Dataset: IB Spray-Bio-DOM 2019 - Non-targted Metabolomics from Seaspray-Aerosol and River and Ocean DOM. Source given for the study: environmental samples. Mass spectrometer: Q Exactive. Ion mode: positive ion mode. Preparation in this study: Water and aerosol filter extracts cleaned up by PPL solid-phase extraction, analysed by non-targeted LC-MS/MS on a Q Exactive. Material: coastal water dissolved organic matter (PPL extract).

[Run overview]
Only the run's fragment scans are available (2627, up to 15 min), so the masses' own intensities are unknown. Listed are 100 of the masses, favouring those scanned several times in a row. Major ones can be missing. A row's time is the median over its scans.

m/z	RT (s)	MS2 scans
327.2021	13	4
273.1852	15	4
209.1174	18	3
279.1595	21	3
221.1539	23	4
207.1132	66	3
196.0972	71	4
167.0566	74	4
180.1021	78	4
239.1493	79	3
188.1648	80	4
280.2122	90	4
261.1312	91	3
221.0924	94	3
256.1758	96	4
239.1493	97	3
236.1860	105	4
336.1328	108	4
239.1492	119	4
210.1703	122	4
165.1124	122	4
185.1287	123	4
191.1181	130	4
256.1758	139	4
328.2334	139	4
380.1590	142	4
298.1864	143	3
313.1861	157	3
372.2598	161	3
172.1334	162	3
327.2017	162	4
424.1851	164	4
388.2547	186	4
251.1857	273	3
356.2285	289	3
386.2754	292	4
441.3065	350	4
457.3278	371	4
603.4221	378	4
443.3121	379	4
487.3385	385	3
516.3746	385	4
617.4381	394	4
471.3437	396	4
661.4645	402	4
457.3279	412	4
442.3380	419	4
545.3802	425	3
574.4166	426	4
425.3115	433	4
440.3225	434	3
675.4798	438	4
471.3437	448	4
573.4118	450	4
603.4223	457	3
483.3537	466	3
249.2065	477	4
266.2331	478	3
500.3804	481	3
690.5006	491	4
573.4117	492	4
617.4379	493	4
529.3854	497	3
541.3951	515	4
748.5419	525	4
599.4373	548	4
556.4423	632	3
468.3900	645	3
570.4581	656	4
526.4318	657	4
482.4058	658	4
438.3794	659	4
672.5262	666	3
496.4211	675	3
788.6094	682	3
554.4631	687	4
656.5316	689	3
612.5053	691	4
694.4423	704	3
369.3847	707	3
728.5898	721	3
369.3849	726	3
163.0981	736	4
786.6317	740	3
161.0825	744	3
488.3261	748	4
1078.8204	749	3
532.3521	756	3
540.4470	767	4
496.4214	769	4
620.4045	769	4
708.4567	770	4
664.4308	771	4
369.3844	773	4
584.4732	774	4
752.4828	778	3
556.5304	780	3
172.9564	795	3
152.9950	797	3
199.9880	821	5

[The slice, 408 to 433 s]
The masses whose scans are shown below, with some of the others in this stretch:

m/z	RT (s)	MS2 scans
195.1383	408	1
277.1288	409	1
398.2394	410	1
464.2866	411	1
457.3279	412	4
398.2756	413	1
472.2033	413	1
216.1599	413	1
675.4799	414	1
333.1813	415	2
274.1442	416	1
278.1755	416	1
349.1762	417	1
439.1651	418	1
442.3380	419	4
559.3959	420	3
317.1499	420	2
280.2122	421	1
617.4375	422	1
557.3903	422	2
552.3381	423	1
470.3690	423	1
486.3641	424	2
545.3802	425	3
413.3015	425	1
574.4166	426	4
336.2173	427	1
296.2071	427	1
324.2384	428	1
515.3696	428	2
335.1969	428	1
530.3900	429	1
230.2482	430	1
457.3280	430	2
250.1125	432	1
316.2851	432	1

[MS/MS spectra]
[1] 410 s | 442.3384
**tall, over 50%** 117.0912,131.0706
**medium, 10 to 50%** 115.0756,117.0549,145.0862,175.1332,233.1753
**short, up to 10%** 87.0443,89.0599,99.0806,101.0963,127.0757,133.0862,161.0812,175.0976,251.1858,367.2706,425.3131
[M+NH4]+ of C21H44O8; a weak lead is PPG (7), CC(O)COC(C)COC(C)COC(C)COC(C)COC(C)COC(C)CO or something close to it. Likely class: Organooxygen compounds.
Ranked candidates for C21H44O8 [M+NH4]+:
  PPG (7), CC(O)COC(C)COC(C)COC(C)COC(C)COC(C)COC(C)CO: 0.26
  OCCCOCCCOCCCOCCCOCCCOCCCOCCCO: 0.16
  other: 0.58
Annotated peaks:
  87.0443: C4H7O2+
  89.0599: C4H9O2+
  99.0806: C6H11O+
  101.0963: C6H13O+
  115.0756: C6H11O2+
  117.0549: C5H9O3+
  117.0912: C6H13O2+
  127.0757: C7H11O2+
  131.0706: C6H11O3+
  145.0862: C7H13O3+
  175.0976: C8H15O4+
  175.1332: C9H19O3+
  233.1753: C12H25O4+

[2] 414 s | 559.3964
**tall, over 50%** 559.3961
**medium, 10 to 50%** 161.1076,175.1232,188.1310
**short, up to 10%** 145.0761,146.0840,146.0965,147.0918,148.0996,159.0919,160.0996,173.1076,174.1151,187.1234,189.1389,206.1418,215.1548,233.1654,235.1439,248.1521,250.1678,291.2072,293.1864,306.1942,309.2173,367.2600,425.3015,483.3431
Tentative composition C27H57O11+. The selected precursor is its M+2 isotope peak.

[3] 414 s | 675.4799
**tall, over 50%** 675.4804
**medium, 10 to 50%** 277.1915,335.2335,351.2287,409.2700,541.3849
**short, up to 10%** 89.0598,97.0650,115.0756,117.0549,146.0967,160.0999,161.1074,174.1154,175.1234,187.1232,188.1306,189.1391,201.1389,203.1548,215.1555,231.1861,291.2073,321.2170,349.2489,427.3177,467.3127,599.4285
By mass alone: 161.1074 C10H13N2+, 146.0967 C10H12N+, 117.0549 C5H9O3+, 115.0756 C6H11O2+, 97.0650 C6H9O+, 89.0598 C4H9O2+.

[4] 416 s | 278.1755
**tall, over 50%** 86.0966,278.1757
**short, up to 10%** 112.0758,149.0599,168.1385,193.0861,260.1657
[M+H]+ of C16H23NO3, probably O=C(CCCCc1ccc(O)c(O)c1)N1CCCCC1. Likely class: Piperidines.
Ranked candidates for C16H23NO3 [M+H]+:
  O=C(CCCCc1ccc(O)c(O)c1)N1CCCCC1: 0.80
  other: 0.20
Annotated peaks:
  86.0966: C5H12N+
  112.0758: C6H10NO+
  149.0599: C9H9O2+
  168.1385: C10H18NO+
  193.0861: C11H13O3+ loss of C5H11N
  278.1757: C16H24NO3+ (precursor)

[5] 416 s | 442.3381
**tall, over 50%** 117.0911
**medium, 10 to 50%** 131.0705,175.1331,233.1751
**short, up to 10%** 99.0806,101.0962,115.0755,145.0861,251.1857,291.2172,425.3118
Tentatively PPG (7), CC(O)COC(C)COC(C)COC(C)COC(C)COC(C)COC(C)CO (C21H44O8, [M+NH4]+). Likely class: Organooxygen compounds.
Ranked candidates for C21H44O8 [M+NH4]+:
  PPG (7), CC(O)COC(C)COC(C)COC(C)COC(C)COC(C)COC(C)CO: 0.67
  CC(O)COCC(C)OCC(C)OCC(C)OCC(C)OCC(C)OCC(C)O: 0.04
  other: 0.29
Annotated peaks:
  99.0806: C6H11O+
  115.0755: C6H11O2+
  117.0911: C6H13O2+
  131.0705: C6H11O3+
  175.1331: C9H19O3+
  233.1751: C12H25O4+
  251.1857: C12H27O5+
  425.3118: C21H45O8+ loss of NH3

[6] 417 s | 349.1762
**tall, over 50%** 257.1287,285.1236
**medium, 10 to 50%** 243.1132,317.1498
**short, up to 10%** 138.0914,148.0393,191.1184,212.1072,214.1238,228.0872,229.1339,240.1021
Likely formula C18H24N2O5 ([M+H]+, ion C18H25N2O5+).
Annotated peaks:
  229.1339: C14H17N2O+
  240.1021: C15H14NO2+
  243.1132: C14H15N2O2+
  257.1287: C15H17N2O2+ loss of C3H8O3
  285.1236: C16H17N2O3+
  317.1498: C17H21N2O4+ loss of CH4O

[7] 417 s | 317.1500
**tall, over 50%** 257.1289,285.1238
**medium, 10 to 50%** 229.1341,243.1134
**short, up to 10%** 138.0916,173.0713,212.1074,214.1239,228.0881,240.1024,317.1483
Likely formula C17H20N2O4 ([M+H]+, ion C17H21N2O4+).
Annotated peaks:
  212.1074: C14H14NO+
  229.1341: C14H17N2O+ loss of C3H4O3
  240.1024: C15H14NO2+ loss of C2H7NO2
  243.1134: C14H15N2O2+ loss of C3H6O2
  257.1289: C15H17N2O2+ loss of C2H4O2
  285.1238: C16H17N2O3+ loss of CH4O
  317.1483: C17H21N2O4+ (precursor)

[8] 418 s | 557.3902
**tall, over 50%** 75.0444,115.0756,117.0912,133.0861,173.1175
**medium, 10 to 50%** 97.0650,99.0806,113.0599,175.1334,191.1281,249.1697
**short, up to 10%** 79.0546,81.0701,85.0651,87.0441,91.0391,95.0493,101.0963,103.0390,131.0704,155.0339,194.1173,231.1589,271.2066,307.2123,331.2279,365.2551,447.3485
Likely formula C27H56O11 ([M+H]+, ion C27H57O11+).
Annotated peaks:
  75.0444: C3H7O2+
  85.0651: C5H9O+
  87.0441: C4H7O2+
  91.0391: C3H7O3+
  97.0650: C6H9O+
  99.0806: C6H11O+
  103.0390: C4H7O3+
  113.0599: C6H9O2+
  115.0756: C6H11O2+
  117.0912: C6H13O2+
  131.0704: C6H11O3+
  173.1175: C9H17O3+
  175.1334: C9H19O3+
  191.1281: C9H19O4+
  231.1589: C12H23O4+
  249.1697: C12H25O5+
  307.2123: C15H31O6+

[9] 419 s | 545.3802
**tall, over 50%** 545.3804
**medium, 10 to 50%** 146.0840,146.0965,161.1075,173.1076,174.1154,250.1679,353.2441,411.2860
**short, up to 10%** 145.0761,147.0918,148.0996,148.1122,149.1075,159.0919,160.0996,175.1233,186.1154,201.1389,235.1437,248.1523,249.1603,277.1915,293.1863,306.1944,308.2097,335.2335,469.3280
Tentative composition C28H53N2O8+.
Annotated peaks:
  145.0761: C9H9N2+
  146.0840: C9H10N2+•
  146.0965: C10H12N+
  147.0918: C9H11N2+
  148.0996: C9H12N2+•
  148.1122: C10H14N+
  149.1075: C9H13N2+
  159.0919: C10H11N2+
  161.1075: C10H13N2+
  173.1076: C11H13N2+
  174.1154: C11H14N2+•
  175.1233: C11H15N2+
  201.1389: C13H17N2+
  235.1437: C13H19N2O2+
  248.1523: C14H20N2O2+•
  249.1603: C14H21N2O2+
  250.1679: C14H22N2O2+•
  277.1915: C16H25N2O2+
  293.1863: C16H25N2O3+
  308.2097: C17H28N2O3+•
  353.2441: C19H33N2O4+
  411.2860: C22H39N2O5+
  469.3280: C25H45N2O6+ loss of C3H8O2
  545.3804: C28H53N2O8+ (precursor)

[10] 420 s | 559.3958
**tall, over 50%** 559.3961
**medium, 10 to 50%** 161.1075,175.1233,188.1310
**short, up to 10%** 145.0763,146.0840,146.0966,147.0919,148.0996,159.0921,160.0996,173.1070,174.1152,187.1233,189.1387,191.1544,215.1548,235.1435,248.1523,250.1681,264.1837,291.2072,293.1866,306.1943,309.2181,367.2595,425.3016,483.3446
Ranked ion formulas (unconfirmed): C29H55N2O8+ 0.84. The first would be C29H54N2O8 as [M+H]+. Under C29H55N2O8+: assigned ions: 483.3446 C26H47N2O6+, 425.3016 C23H41N2O5+, 367.2595 C20H35N2O4+, 309.2181 C17H29N2O3+, 293.1866 C16H25N2O3+, 291.2072 C17H27N2O2+, 235.1435 C13H19N2O2+, 215.1548 C14H19N2+, 191.1544 C12H19N2+, 189.1387 C12H17N2+, 187.1233 C12H15N2+, 175.1233 C11H15N2+, 173.1070 C11H13N2+, 161.1075 C10H13N2+, 159.0921 C10H11N2+, 147.0919 C9H11N2+, 146.0966 C10H12N+, 145.0763 C9H9N2+.

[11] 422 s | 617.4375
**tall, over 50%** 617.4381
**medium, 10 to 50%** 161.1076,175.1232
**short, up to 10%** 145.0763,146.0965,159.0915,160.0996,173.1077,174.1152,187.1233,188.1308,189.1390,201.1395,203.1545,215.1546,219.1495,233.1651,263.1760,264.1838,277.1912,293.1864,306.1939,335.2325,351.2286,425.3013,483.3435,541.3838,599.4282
Neutral losses: H2O to 599.4282. By mass alone: 173.1077 C11H13N2+, 161.1076 C10H13N2+, 159.0915 C10H11N2+, 146.0965 C10H12N+, 145.0763 C9H9N2+. Ranked ion formulas (unconfirmed): C32H61N2O9+ 0.41.

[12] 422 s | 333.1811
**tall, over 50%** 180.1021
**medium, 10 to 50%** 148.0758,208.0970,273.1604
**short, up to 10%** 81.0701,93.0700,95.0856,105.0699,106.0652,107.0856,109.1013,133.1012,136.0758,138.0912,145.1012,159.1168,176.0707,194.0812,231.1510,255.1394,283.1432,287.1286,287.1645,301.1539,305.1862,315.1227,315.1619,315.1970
Likely formula C18H24N2O4 ([M+H]+, ion C18H25N2O4+).
Annotated peaks:
  81.0701: C6H9+
  95.0856: C7H11+
  106.0652: C7H8N+
  148.0758: C9H10NO+
  180.1021: C10H14NO2+
  194.0812: C10H12NO3+
  208.0970: C11H14NO3+
  273.1604: C16H21N2O2+ loss of C2H4O2
  305.1862: C17H25N2O3+ loss of CO

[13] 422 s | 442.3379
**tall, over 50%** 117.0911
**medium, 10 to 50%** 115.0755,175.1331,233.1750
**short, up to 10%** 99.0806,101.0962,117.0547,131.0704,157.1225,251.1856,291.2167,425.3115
Tentatively PPG (7), CC(O)COC(C)COC(C)COC(C)COC(C)COC(C)COC(C)CO (C21H44O8, [M+NH4]+). Likely class: Organooxygen compounds.
Ranked candidates for C21H44O8 [M+NH4]+:
  PPG (7), CC(O)COC(C)COC(C)COC(C)COC(C)COC(C)COC(C)CO: 0.67
  CC(O)COCC(C)OCC(C)OCC(C)OCC(C)OCC(C)OCC(C)O: 0.04
  other: 0.29
Annotated peaks:
  99.0806: C6H11O+
  115.0755: C6H11O2+
  117.0547: C5H9O3+
  117.0911: C6H13O2+
  175.1331: C9H19O3+
  233.1750: C12H25O4+
  425.3115: C21H45O8+ loss of NH3

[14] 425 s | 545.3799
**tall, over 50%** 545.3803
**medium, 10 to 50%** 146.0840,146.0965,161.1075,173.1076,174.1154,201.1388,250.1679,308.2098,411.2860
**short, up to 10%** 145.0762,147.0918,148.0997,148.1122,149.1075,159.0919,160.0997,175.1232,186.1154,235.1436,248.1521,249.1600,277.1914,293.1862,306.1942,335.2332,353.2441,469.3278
Tentative composition C28H53N2O8+.
Annotated peaks:
  145.0762: C9H9N2+
  146.0840: C9H10N2+•
  146.0965: C10H12N+
  147.0918: C9H11N2+
  148.0997: C9H12N2+•
  148.1122: C10H14N+
  149.1075: C9H13N2+
  159.0919: C10H11N2+
  161.1075: C10H13N2+
  173.1076: C11H13N2+
  174.1154: C11H14N2+•
  175.1232: C11H15N2+
  201.1388: C13H17N2+
  235.1436: C13H19N2O2+
  248.1521: C14H20N2O2+•
  249.1600: C14H21N2O2+
  250.1679: C14H22N2O2+•
  277.1914: C16H25N2O2+
  293.1862: C16H25N2O3+
  308.2098: C17H28N2O3+•
  353.2441: C19H33N2O4+
  411.2860: C22H39N2O5+
  469.3278: C25H45N2O6+ loss of C3H8O2
  545.3803: C28H53N2O8+ (precursor)

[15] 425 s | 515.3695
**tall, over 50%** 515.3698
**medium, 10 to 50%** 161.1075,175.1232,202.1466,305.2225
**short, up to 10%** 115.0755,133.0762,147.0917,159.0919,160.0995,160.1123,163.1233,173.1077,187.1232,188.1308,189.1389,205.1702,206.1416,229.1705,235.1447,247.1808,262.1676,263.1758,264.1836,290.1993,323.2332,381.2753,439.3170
Ranked ion formulas (unconfirmed): C27H51N2O7+ 0.66. Under C27H51N2O7+: peaks explained: 439.3170 C24H43N2O5+, 381.2753 C21H37N2O4+, 323.2332 C18H31N2O3+, 263.1758 C15H23N2O2+, 247.1808 C15H23N2O+, 235.1447 C13H19N2O2+, 229.1705 C15H21N2+, 205.1702 C13H21N2+, 189.1389 C12H17N2+, 187.1232 C12H15N2+, 175.1232 C11H15N2+, 173.1077 C11H13N2+, 163.1233 C10H15N2+, 161.1075 C10H13N2+, 160.1123 C11H14N+, 159.0919 C10H11N2+, 147.0917 C9H11N2+, 115.0755 C6H11O2+.

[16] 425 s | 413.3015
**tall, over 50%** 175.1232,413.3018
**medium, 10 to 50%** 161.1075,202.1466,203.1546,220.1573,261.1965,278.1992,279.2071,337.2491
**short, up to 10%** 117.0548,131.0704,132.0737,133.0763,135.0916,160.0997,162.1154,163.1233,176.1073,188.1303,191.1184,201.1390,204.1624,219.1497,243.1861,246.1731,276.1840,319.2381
Formula only (level 4): C22H40N2O5, [M+H]+.
Annotated peaks:
  117.0548: C5H9O3+
  131.0704: C6H11O3+
  135.0916: C8H11N2+
  160.0997: C10H12N2+•
  161.1075: C10H13N2+
  162.1154: C10H14N2+•
  163.1233: C10H15N2+
  175.1232: C11H15N2+
  176.1073: C11H14NO+
  191.1184: C11H15N2O+
  201.1390: C13H17N2+
  202.1466: C13H18N2+•
  203.1546: C13H19N2+
  204.1624: C13H20N2+•
  219.1497: C13H19N2O+
  220.1573: C13H20N2O+•
  278.1992: C16H26N2O2+•
  279.2071: C16H27N2O2+
  319.2381: C19H31N2O2+
  337.2491: C19H33N2O3+ loss of C3H8O2
  413.3018: C22H41N2O5+ (precursor)

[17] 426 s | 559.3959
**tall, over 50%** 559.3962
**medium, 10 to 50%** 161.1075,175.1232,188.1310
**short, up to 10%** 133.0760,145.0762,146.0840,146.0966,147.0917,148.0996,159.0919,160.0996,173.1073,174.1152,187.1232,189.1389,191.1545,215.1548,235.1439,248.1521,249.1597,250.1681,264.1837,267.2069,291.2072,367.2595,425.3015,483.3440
Ranked ion formulas (unconfirmed): C29H55N2O8+ 0.61. Under C29H55N2O8+: assigned product ions: 483.3440 C26H47N2O6+, 425.3015 C23H41N2O5+, 367.2595 C20H35N2O4+, 291.2072 C17H27N2O2+, 267.2069 C15H27N2O2+, 249.1597 C14H21N2O2+, 235.1439 C13H19N2O2+, 215.1548 C14H19N2+, 191.1545 C12H19N2+, 189.1389 C12H17N2+, 187.1232 C12H15N2+, 175.1232 C11H15N2+, 173.1073 C11H13N2+, 161.1075 C10H13N2+, 159.0919 C10H11N2+, 147.0917 C9H11N2+, 146.0966 C10H12N+, 145.0762 C9H9N2+.

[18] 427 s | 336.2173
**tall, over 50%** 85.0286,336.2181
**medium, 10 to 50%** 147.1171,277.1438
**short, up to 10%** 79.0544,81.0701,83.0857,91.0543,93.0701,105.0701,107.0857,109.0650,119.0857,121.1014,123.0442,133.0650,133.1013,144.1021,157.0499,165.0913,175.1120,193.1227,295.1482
Ion formula C19H30NO4+; adduct and structure open. Likely class: Fatty Acyls.
Annotated peaks:
  85.0286: C4H5O2+
  91.0543: C7H7+
  105.0701: C8H9+
  119.0857: C9H11+
  147.1171: C11H15+
  157.0499: C7H9O4+
  175.1120: C12H15O+
  277.1438: C16H21O4+ loss of C3H9N
  336.2181: C19H30NO4+ (precursor)

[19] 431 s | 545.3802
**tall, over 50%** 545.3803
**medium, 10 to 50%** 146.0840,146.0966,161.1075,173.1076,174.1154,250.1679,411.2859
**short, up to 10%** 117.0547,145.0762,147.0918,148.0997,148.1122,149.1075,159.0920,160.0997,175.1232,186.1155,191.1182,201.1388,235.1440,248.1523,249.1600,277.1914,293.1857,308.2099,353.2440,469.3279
Tentative composition C28H53N2O8+.
Annotated peaks:
  117.0547: C5H9O3+
  145.0762: C9H9N2+
  146.0840: C9H10N2+•
  146.0966: C10H12N+
  147.0918: C9H11N2+
  148.0997: C9H12N2+•
  148.1122: C10H14N+
  149.1075: C9H13N2+
  159.0920: C10H11N2+
  161.1075: C10H13N2+
  173.1076: C11H13N2+
  174.1154: C11H14N2+•
  175.1232: C11H15N2+
  191.1182: C11H15N2O+
  201.1388: C13H17N2+
  235.1440: C13H19N2O2+
  248.1523: C14H20N2O2+•
  249.1600: C14H21N2O2+
  250.1679: C14H22N2O2+•
  277.1914: C16H25N2O2+
  293.1857: C16H25N2O3+
  308.2099: C17H28N2O3+•
  353.2440: C19H33N2O4+
  411.2859: C22H39N2O5+
  469.3279: C25H45N2O6+ loss of C3H8O2
  545.3803: C28H53N2O8+ (precursor)

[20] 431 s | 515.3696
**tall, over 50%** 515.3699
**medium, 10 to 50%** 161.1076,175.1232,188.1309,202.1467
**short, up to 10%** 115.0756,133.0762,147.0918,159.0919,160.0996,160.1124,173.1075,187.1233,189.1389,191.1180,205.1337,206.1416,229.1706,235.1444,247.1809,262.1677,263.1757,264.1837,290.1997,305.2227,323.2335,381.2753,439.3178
Ranked ion formulas (unconfirmed): C27H51N2O7+ 0.65. Under C27H51N2O7+: fragment formulas: 439.3178 C24H43N2O5+, 381.2753 C21H37N2O4+, 323.2335 C18H31N2O3+, 263.1757 C15H23N2O2+, 247.1809 C15H23N2O+, 235.1444 C13H19N2O2+, 229.1706 C15H21N2+, 205.1337 C12H17N2O+, 191.1180 C11H15N2O+, 189.1389 C12H17N2+, 187.1233 C12H15N2+, 175.1232 C11H15N2+, 173.1075 C11H13N2+, 161.1076 C10H13N2+, 160.1124 C11H14N+, 159.0919 C10H11N2+, 147.0918 C9H11N2+, 115.0756 C6H11O2+.

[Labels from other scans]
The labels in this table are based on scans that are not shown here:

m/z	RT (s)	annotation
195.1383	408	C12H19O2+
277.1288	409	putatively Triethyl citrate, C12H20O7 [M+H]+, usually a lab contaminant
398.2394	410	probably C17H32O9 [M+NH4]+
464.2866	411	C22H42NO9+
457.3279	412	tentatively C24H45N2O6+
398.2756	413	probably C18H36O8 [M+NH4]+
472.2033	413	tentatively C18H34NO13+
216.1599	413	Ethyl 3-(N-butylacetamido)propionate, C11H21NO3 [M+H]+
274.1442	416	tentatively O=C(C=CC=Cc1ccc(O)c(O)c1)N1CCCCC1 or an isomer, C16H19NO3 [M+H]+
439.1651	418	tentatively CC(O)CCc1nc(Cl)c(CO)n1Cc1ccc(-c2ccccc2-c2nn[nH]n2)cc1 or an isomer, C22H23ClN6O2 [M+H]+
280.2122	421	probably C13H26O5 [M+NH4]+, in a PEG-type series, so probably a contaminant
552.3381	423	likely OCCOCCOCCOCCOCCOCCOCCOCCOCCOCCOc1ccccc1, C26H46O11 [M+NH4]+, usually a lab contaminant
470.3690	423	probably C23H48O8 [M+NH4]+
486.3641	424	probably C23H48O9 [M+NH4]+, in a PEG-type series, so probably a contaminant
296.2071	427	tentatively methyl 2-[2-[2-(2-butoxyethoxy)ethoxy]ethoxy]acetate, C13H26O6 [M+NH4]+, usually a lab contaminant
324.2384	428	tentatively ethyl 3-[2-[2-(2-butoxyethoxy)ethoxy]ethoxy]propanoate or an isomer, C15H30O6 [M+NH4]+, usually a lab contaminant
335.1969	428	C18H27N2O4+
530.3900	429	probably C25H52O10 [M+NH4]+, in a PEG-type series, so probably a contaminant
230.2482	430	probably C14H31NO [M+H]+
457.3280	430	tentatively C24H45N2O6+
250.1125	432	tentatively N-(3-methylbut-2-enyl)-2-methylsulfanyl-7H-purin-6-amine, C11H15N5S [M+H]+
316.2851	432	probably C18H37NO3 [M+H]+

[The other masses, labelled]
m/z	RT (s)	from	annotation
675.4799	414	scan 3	no label
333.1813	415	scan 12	probably C18H24N2O4 [M+H]+
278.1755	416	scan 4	likely O=C(CCCCc1ccc(O)c(O)c1)N1CCCCC1, C16H23NO3 [M+H]+
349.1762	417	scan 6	probably C18H24N2O5 [M+H]+
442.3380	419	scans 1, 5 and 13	tentatively PPG (7) or an isomer, C21H44O8 [M+NH4]+, usually a lab contaminant
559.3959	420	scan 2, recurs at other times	perhaps an isotope peak of C27H57O11+ (perhaps background, or a peak's tail)
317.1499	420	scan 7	probably C17H20N2O4 [M+H]+
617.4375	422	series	likely a PEG-type polymer or detergent, in a series with steps of C2H4O
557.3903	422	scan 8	probably C27H56O11 [M+H]+
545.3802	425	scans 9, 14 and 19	tentatively C28H53N2O8+
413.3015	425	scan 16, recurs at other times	probably C22H40N2O5 [M+H]+ (perhaps background, or a peak's tail)
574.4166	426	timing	probably [M+NH4]+ of the molecule that gives 557.3903 (C27H56O11)
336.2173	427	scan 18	C19H30NO4+
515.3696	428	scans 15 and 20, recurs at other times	no label (perhaps background, or a peak's tail)

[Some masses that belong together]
- At 422 s, 2 masses probably come from one molecule, C27H56O11: 557.3903 [M+H]+ and 574.4166 [M+NH4]+.